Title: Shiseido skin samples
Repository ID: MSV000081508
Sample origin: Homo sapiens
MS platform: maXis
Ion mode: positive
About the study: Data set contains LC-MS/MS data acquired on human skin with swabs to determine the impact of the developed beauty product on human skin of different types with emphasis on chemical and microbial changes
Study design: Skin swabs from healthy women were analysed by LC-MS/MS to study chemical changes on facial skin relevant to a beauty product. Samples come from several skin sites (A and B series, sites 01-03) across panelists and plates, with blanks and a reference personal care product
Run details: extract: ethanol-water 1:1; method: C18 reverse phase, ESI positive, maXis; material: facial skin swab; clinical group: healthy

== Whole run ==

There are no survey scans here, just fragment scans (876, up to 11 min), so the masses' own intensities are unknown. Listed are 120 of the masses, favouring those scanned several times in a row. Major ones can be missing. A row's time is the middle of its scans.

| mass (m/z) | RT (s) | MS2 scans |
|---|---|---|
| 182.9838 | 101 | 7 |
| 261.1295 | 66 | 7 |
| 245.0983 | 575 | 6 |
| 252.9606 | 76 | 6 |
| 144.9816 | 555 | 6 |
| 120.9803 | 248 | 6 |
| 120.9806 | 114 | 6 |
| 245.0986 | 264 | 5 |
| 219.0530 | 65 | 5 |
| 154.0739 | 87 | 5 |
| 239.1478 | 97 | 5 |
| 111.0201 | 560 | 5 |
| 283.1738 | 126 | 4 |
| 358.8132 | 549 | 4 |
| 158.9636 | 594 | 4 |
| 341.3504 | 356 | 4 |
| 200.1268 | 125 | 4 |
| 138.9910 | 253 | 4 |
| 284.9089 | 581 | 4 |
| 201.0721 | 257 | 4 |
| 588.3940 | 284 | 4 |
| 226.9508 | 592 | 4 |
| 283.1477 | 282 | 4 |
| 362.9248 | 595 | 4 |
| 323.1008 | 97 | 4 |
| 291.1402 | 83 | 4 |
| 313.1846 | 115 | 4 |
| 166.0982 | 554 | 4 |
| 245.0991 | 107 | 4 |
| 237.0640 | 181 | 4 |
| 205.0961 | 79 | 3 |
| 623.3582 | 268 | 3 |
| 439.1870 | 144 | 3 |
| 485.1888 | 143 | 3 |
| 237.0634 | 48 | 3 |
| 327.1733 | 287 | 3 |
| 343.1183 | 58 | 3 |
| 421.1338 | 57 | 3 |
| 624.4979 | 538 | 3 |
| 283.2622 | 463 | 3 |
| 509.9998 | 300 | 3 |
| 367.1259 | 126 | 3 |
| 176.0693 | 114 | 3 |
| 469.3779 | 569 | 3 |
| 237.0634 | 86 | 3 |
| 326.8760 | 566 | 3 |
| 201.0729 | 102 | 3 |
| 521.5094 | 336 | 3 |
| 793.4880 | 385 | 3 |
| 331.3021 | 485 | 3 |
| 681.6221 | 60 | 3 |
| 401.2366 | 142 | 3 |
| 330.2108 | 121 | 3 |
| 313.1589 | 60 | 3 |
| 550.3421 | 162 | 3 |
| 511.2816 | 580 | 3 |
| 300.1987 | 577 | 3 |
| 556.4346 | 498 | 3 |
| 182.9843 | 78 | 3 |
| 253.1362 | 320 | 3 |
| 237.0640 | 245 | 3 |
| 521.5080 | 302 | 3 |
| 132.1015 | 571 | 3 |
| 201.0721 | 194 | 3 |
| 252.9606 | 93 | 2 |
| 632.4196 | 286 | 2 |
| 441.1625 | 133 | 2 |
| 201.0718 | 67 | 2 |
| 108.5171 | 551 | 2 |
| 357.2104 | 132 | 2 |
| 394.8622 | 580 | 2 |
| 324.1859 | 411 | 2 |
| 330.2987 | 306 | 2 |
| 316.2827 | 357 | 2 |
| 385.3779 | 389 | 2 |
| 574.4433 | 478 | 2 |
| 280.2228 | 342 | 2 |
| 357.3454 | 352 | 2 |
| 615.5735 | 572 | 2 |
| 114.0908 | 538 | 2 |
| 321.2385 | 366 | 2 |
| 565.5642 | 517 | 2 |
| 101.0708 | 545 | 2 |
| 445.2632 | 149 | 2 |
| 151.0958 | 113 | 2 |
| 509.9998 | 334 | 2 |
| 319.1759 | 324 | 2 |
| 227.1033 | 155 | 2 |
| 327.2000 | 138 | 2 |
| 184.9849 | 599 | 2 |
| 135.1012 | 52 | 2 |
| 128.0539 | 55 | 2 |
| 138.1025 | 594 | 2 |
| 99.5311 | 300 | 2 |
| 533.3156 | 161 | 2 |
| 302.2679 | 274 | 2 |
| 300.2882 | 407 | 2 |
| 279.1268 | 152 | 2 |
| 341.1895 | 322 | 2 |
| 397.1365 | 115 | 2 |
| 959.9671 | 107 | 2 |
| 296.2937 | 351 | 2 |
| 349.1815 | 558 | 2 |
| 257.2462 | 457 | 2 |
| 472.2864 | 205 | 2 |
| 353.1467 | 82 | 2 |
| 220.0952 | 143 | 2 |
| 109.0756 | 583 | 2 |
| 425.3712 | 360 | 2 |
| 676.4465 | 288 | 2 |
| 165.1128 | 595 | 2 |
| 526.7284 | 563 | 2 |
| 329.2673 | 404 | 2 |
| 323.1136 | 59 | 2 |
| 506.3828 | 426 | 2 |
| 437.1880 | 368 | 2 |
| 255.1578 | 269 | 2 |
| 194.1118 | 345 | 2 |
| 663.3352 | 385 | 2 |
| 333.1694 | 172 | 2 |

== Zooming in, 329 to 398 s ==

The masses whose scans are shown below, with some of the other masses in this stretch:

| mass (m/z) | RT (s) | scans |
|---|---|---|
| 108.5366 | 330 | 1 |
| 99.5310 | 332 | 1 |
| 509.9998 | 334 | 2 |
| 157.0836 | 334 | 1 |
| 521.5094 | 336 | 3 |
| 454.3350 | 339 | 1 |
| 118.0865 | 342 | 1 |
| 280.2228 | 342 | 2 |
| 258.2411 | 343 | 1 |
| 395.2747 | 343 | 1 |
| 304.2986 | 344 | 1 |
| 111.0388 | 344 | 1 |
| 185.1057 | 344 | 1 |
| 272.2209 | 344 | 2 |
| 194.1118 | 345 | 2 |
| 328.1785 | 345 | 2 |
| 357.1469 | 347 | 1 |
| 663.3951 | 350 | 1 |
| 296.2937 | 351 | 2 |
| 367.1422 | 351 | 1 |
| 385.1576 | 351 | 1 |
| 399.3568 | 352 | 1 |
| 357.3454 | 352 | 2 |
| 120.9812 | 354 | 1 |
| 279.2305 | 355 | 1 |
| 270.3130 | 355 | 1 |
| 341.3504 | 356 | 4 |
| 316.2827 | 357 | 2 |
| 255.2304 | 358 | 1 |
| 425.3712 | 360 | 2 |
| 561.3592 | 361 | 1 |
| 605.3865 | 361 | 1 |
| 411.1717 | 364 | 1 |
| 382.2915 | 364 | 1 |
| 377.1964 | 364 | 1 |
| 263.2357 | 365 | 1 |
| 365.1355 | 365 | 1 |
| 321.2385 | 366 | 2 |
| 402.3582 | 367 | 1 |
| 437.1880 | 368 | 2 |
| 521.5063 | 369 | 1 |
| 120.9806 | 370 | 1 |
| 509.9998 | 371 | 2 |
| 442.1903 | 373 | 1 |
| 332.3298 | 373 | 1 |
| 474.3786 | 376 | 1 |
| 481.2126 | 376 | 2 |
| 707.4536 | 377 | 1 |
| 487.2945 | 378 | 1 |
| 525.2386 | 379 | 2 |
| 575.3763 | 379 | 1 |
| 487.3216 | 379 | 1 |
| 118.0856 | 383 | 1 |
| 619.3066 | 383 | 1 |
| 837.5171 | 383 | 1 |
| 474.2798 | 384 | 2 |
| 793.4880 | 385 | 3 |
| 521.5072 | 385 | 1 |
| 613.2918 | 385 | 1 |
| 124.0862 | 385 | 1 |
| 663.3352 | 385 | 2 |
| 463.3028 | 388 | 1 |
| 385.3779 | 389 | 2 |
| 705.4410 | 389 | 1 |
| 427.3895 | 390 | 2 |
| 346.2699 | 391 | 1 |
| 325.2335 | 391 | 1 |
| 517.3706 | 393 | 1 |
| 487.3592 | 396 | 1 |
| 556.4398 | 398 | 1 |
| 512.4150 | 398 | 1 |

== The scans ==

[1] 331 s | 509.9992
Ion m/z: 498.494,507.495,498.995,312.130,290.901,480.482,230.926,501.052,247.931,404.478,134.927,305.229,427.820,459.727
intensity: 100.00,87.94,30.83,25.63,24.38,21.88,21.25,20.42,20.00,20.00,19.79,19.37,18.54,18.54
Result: Unassigned.

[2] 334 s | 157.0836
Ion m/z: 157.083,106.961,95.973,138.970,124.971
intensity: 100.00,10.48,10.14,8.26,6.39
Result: Reads as inorganic or metal-containing ion. This scan alone may not settle the call.

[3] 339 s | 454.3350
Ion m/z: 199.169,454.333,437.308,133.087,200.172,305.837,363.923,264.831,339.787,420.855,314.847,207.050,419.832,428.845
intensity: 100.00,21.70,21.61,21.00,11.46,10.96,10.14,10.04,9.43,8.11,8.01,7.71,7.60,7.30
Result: Neutral losses: NH3 to 437.308. [M+NH4]+ of C22H44O8; best candidate, uncertain: CCCCCCCCCC(=O)OCCOCCOCCOCCOCCOCCO. Class: Fatty Acyls. This scan alone may not settle the call.
Structure candidates for C22H44O8 [M+NH4]+, most likely first:
- CCCCCCCCCC(=O)OCCOCCOCCOCCOCCOCCO 0.64
- not listed 0.36

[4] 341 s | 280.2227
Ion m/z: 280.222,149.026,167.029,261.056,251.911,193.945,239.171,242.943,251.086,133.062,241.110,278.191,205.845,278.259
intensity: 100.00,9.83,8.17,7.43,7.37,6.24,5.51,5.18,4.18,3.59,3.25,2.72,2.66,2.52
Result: Ion formula probably C15H31NNaO2+. Another ion of the same compound would help confirm this.

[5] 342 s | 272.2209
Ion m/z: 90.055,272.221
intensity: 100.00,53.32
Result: Likely formula C15H29NO3 ([M+H]+, ion C15H30NO3+). Class: Carboxylic acids and derivatives. This scan alone may not settle the call.
Structure candidates for C15H29NO3 [M+H]+, most likely first:
- N-Dodecanoyl-N-methylglycine, CCCCCCCCCCCC(=O)N(C)CC(=O)O 0.19
- 2-(dodecanoylamino)propanoic acid, CCCCCCCCCCCC(=O)NC(C)C(=O)O 0.04
- not listed 0.77

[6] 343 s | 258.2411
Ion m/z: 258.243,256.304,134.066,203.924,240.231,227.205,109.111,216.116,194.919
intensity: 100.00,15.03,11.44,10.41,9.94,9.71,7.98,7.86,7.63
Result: Neutral losses: H2O to 240.231. Ion formula probably C15H32NO2+. This scan alone may not settle the call.

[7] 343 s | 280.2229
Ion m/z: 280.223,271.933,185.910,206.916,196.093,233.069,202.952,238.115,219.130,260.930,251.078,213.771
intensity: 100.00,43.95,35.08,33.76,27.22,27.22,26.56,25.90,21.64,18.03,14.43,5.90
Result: Ion formula probably C15H31NNaO2+. Another ion of the same compound would help confirm this. Some main peaks are unassigned, so the spectrum may be mixed.

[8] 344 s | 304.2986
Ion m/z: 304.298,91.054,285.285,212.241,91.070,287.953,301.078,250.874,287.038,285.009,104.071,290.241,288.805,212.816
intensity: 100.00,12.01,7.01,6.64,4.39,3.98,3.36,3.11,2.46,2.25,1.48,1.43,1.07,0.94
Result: Tentatively Benzododecinium, CCCCCCCCCCCC[N+](C)(C)Cc1ccccc1 or a related isomer (C21H38N, [M]+).

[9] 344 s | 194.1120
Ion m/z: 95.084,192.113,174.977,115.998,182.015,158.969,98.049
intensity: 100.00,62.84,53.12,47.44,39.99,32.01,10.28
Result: Reads as inorganic or metal-containing ion. This scan alone may not settle the call.

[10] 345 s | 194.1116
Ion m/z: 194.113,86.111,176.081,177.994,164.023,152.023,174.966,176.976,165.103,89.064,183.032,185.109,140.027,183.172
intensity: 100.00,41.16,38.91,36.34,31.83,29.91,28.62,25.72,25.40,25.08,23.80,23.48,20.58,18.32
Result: Reads as inorganic or metal-containing ion. This scan alone may not settle the call.

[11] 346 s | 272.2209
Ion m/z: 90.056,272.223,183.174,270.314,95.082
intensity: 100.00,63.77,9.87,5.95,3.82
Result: Likely formula C15H29NO3 ([M+H]+, ion C15H30NO3+). Class: Carboxylic acids and derivatives. This scan alone may not settle the call.
Structure candidates for C15H29NO3 [M+H]+, most likely first:
- 2-(dodecanoylamino)propanoic acid, CCCCCCCCCCCC(=O)NC(C)C(=O)O 0.10
- N-Dodecanoyl-N-methylglycine, CCCCCCCCCCCC(=O)N(C)CC(=O)O 0.07
- not listed 0.83

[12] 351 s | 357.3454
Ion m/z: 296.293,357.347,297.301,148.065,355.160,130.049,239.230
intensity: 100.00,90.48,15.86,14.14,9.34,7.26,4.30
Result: Tentatively 3-(hexadecanoylamino)-N,N-dimethylpropan-1-amine oxide, CCCCCCCCCCCCCCCC(=O)NCCC[N+](C)(C)[O-] or a related isomer (C21H44N2O2, [M+H]+). This scan alone may not settle the call.

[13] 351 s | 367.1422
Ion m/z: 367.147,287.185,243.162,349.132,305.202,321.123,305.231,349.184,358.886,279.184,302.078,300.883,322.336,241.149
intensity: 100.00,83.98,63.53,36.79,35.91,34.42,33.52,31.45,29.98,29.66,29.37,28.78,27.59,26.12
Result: Neutral losses: H2O to 349.132, SO3 to 287.185.

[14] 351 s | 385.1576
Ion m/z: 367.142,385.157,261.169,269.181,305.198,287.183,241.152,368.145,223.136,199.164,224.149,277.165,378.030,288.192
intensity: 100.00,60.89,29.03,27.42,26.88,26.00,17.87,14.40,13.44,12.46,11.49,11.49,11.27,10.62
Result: Neutral losses: SO3 to 305.198, H3PO4 to 287.183.

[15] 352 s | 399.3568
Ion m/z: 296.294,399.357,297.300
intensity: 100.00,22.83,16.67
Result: Likely pendecamaine, CCCCCCCCCCCCCCCC(=O)NCCC[N+](C)(C)CC(=O)[O-] or a close isomer (C23H46N2O3, [M+H]+). Class: Carboxylic acids and derivatives.

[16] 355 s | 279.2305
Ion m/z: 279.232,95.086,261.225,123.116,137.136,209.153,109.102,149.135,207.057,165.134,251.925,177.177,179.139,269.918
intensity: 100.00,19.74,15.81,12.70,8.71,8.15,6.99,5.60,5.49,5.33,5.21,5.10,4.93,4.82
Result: Ion formula probably C18H31O2+.

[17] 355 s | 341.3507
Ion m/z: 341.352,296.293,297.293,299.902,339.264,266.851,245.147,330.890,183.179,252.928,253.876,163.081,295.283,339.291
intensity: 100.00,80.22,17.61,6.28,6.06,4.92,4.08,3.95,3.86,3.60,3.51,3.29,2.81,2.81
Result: Neutral losses: C2H7N to 296.293. Ion formula probably C21H45N2O+. This scan alone may not settle the call.
Structure candidates for C21H44N2O [M+H]+, most likely first:
- N-[3-(dimethylamino)propyl]hexadecanamide, CCCCCCCCCCCCCCCC(=O)NCCCN(C)C 0.29
- N-[2-(dimethylamino)ethyl]heptadecanamide, CCCCCCCCCCCCCCCCC(=O)NCCN(C)C 0.10
- N-[2-(dimethylamino)ethyl]-N-methylhexadecanamide, CCCCCCCCCCCCCCCC(=O)N(C)CCN(C)C 0.04
- not listed 0.57

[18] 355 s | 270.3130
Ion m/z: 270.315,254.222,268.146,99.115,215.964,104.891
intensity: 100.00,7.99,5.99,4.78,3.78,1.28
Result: Ion formula probably C18H40N+. This scan alone may not settle the call.

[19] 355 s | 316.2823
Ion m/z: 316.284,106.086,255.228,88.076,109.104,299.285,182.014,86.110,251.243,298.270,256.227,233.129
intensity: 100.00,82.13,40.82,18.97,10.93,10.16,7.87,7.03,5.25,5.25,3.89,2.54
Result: Likely formula C18H37NO3 ([M+H]+, ion C18H38NO3+).

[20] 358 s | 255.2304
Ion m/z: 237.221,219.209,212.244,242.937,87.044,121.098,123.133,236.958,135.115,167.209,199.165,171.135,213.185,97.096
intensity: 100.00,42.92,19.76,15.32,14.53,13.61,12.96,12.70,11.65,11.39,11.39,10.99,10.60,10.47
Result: Neutral losses: H2O to 237.221, 2 H2O to 219.209, C3H6 to 213.185. Likely formula C16H30O2 ([M+H]+, ion C16H31O2+).

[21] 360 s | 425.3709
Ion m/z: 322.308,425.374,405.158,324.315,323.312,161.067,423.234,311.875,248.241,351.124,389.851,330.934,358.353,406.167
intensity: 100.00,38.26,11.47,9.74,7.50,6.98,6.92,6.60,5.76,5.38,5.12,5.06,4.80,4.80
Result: Ion formula probably C25H49N2O3+. This scan alone may not settle the call.
Structure candidates for C25H48N2O3 [M+H]+, most likely first:
- CCCCCCCCC=CCCCCCCCC(=O)NCCC[N+](C)(C)CC(=O)[O-] 0.44
- not listed 0.56

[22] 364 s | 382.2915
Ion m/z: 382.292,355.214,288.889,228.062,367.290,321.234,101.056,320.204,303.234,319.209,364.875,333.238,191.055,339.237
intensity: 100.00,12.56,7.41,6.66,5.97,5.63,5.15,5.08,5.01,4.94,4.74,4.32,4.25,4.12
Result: Ion formula C20H41NNaO4+; adduct and structure open. Another ion of the same compound would help confirm this.

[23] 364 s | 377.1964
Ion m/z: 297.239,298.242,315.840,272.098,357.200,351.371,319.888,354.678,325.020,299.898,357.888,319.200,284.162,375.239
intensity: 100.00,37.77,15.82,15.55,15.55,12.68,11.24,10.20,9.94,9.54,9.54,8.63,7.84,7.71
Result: Neutral losses: SO3 to 297.239. Ion formula C16H34NaO6S+; adduct and structure open. This scan alone may not settle the call. Some main peaks are unassigned, so the spectrum may be mixed.

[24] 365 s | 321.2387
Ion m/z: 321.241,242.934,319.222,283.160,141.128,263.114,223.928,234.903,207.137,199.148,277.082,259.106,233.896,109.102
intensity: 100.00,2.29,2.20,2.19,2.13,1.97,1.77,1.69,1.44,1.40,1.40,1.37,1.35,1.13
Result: Ion formula C18H34NaO3+; adduct and structure open. Another ion of the same compound would help confirm this.

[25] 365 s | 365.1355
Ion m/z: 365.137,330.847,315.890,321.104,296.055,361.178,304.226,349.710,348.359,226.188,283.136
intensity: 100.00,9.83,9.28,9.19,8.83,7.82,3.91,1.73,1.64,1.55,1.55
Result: Ion formula probably C20H22NaO5+. Another ion of the same compound would help confirm this.

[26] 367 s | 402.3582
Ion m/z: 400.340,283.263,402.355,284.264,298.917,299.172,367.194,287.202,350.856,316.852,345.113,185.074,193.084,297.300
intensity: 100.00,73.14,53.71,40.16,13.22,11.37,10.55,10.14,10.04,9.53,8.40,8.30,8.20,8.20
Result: Ion formula C23H48NO4+; adduct and structure open. This scan alone may not settle the call.

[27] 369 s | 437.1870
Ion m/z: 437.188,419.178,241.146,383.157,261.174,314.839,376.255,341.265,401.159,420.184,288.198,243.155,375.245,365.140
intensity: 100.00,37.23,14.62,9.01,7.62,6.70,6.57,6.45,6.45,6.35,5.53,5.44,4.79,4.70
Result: Neutral losses: H2O to 419.178, 3 H2O to 383.157. Tentative formulas, best first: C18H34N2O6PS+, score 0.10.

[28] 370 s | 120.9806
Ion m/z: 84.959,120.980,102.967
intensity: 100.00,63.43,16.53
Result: Likely calcium adduct ion: CaCH5O4+. This scan alone may not settle the call.

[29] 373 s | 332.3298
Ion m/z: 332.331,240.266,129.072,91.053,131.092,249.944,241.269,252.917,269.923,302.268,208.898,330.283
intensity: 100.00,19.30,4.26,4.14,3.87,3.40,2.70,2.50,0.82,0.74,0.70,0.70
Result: Likely Benzyl-dimethyl-tetradecylammonium, CCCCCCCCCCCCCC[N+](C)(C)Cc1ccccc1 or a close isomer (C23H42N, [M]+). Class: Benzene and substituted derivatives. This scan alone may not settle the call.

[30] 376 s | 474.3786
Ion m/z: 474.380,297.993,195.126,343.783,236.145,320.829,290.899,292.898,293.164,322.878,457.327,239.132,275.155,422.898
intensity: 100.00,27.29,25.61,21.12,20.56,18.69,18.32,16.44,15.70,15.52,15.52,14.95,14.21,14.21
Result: No confident match or formula.

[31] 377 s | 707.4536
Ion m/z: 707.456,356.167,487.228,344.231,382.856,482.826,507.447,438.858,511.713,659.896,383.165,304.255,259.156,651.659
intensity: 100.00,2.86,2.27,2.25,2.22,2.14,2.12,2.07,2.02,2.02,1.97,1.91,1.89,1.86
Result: Ion formula probably C34H68NaO13+. Another ion of the same compound would help confirm this.

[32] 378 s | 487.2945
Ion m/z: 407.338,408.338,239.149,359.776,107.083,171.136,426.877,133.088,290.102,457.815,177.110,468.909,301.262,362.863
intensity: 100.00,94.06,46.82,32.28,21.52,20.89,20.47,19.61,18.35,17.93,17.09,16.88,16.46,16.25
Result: Neutral losses: SO3 to 407.338. Ion formula C22H47O9S+; adduct and structure open. This scan alone may not settle the call.

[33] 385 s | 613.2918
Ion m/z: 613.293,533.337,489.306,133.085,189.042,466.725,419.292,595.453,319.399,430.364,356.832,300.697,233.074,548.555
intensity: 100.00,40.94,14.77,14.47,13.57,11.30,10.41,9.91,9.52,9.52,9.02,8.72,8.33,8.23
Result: Neutral losses: SO3 to 533.337.

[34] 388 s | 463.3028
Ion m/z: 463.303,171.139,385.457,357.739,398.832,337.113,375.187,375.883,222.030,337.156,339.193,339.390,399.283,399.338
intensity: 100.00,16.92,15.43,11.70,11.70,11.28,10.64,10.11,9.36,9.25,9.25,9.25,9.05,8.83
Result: Neutral losses: CH2O2 + H2O to 399.283.

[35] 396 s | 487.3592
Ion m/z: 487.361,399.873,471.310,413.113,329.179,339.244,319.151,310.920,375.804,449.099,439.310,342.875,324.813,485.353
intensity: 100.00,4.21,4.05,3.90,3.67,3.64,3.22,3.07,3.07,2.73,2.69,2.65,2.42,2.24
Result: Ion formula probably C27H51O7+. Possibly formed in the source.

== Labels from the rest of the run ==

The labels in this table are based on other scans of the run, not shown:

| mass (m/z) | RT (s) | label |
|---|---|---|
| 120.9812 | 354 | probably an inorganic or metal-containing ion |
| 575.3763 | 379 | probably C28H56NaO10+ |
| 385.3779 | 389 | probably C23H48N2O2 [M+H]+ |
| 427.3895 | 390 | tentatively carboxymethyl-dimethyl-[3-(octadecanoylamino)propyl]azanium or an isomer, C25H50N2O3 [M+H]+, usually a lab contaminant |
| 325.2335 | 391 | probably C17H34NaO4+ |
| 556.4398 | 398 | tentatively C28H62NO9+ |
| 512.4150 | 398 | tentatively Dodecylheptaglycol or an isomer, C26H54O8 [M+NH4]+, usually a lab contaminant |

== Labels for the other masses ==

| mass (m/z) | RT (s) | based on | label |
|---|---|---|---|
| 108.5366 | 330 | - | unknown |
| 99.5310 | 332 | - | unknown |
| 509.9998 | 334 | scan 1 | unknown |
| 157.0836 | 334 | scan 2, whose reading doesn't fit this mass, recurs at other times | unknown (perhaps background, or a peak's tail) |
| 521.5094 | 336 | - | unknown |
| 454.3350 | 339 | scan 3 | tentatively CCCCCCCCCC(=O)OCCOCCOCCOCCOCCOCCO, C22H44O8 [M+NH4]+, usually a lab contaminant |
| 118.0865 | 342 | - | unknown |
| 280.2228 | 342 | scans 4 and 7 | tentatively C15H31NNaO2+ |
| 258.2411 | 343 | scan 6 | tentatively C15H32NO2+ |
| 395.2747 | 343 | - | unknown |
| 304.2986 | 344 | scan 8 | tentatively Benzododecinium or an isomer, C21H38N [M]+, usually a lab contaminant |
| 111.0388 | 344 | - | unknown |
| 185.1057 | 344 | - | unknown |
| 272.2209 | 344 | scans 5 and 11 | probably C15H29NO3 [M+H]+ |
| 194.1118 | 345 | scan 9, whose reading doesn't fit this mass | unknown |
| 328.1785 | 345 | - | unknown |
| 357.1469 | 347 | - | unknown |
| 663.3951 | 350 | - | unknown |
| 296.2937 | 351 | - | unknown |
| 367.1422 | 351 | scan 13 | unknown |
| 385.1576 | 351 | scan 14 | unknown |
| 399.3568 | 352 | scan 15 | likely pendecamaine or an isomer, C23H46N2O3 [M+H]+, usually a lab contaminant |
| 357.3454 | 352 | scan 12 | tentatively 3-(hexadecanoylamino)-N,N-dimethylpropan-1-amine oxide or an isomer, C21H44N2O2 [M+H]+, usually a lab contaminant |
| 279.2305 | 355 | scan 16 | tentatively C18H31O2+ |
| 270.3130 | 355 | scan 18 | tentatively C18H40N+ |
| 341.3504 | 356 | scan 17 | tentatively C21H45N2O+ |
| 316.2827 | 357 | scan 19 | probably C18H37NO3 [M+H]+ |
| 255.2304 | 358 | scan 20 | probably C16H30O2 [M+H]+ |
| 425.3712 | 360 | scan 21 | tentatively C25H49N2O3+ |
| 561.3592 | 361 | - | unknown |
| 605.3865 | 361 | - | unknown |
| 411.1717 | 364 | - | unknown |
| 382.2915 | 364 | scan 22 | probably C20H41NNaO4+ |
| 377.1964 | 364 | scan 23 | probably C16H34NaO6S+ (the spectrum may be mixed) |
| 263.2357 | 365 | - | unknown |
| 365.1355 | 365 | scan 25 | tentatively C20H22NaO5+ |
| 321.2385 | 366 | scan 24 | probably C18H34NaO3+ |
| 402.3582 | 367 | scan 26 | probably C23H48NO4+ |
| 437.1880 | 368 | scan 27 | unknown |
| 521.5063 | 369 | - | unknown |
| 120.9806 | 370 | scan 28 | probably a calcium adduct ion |
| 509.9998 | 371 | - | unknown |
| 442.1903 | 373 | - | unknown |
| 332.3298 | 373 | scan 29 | likely Benzyl-dimethyl-tetradecylammonium or an isomer, C23H42N [M]+, usually a lab contaminant |
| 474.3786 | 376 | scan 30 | unknown |
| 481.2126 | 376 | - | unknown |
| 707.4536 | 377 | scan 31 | tentatively C34H68NaO13+ |
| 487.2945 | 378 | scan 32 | probably C22H47O9S+ |
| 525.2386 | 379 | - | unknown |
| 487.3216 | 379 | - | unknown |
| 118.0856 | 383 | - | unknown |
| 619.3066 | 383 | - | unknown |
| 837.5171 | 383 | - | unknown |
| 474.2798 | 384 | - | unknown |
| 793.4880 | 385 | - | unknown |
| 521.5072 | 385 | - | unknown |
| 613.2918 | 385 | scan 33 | unknown |
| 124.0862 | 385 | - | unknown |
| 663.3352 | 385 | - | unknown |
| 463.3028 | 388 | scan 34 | unknown |
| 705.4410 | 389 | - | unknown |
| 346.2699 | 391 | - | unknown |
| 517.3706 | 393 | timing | probably [M+Na]+ of the molecule that gives 512.4150 (tentatively Dodecylheptaglycol or an isomer), usually a lab contaminant |
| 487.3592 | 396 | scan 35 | tentatively C27H51O7+ |

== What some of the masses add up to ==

- At 398 s, 2 masses probably come from one molecule, tentatively Dodecylheptaglycol or an isomer (C26H54O8), usually a lab contaminant: 512.4150 [M+NH4]+ and 517.3706 [M+Na]+.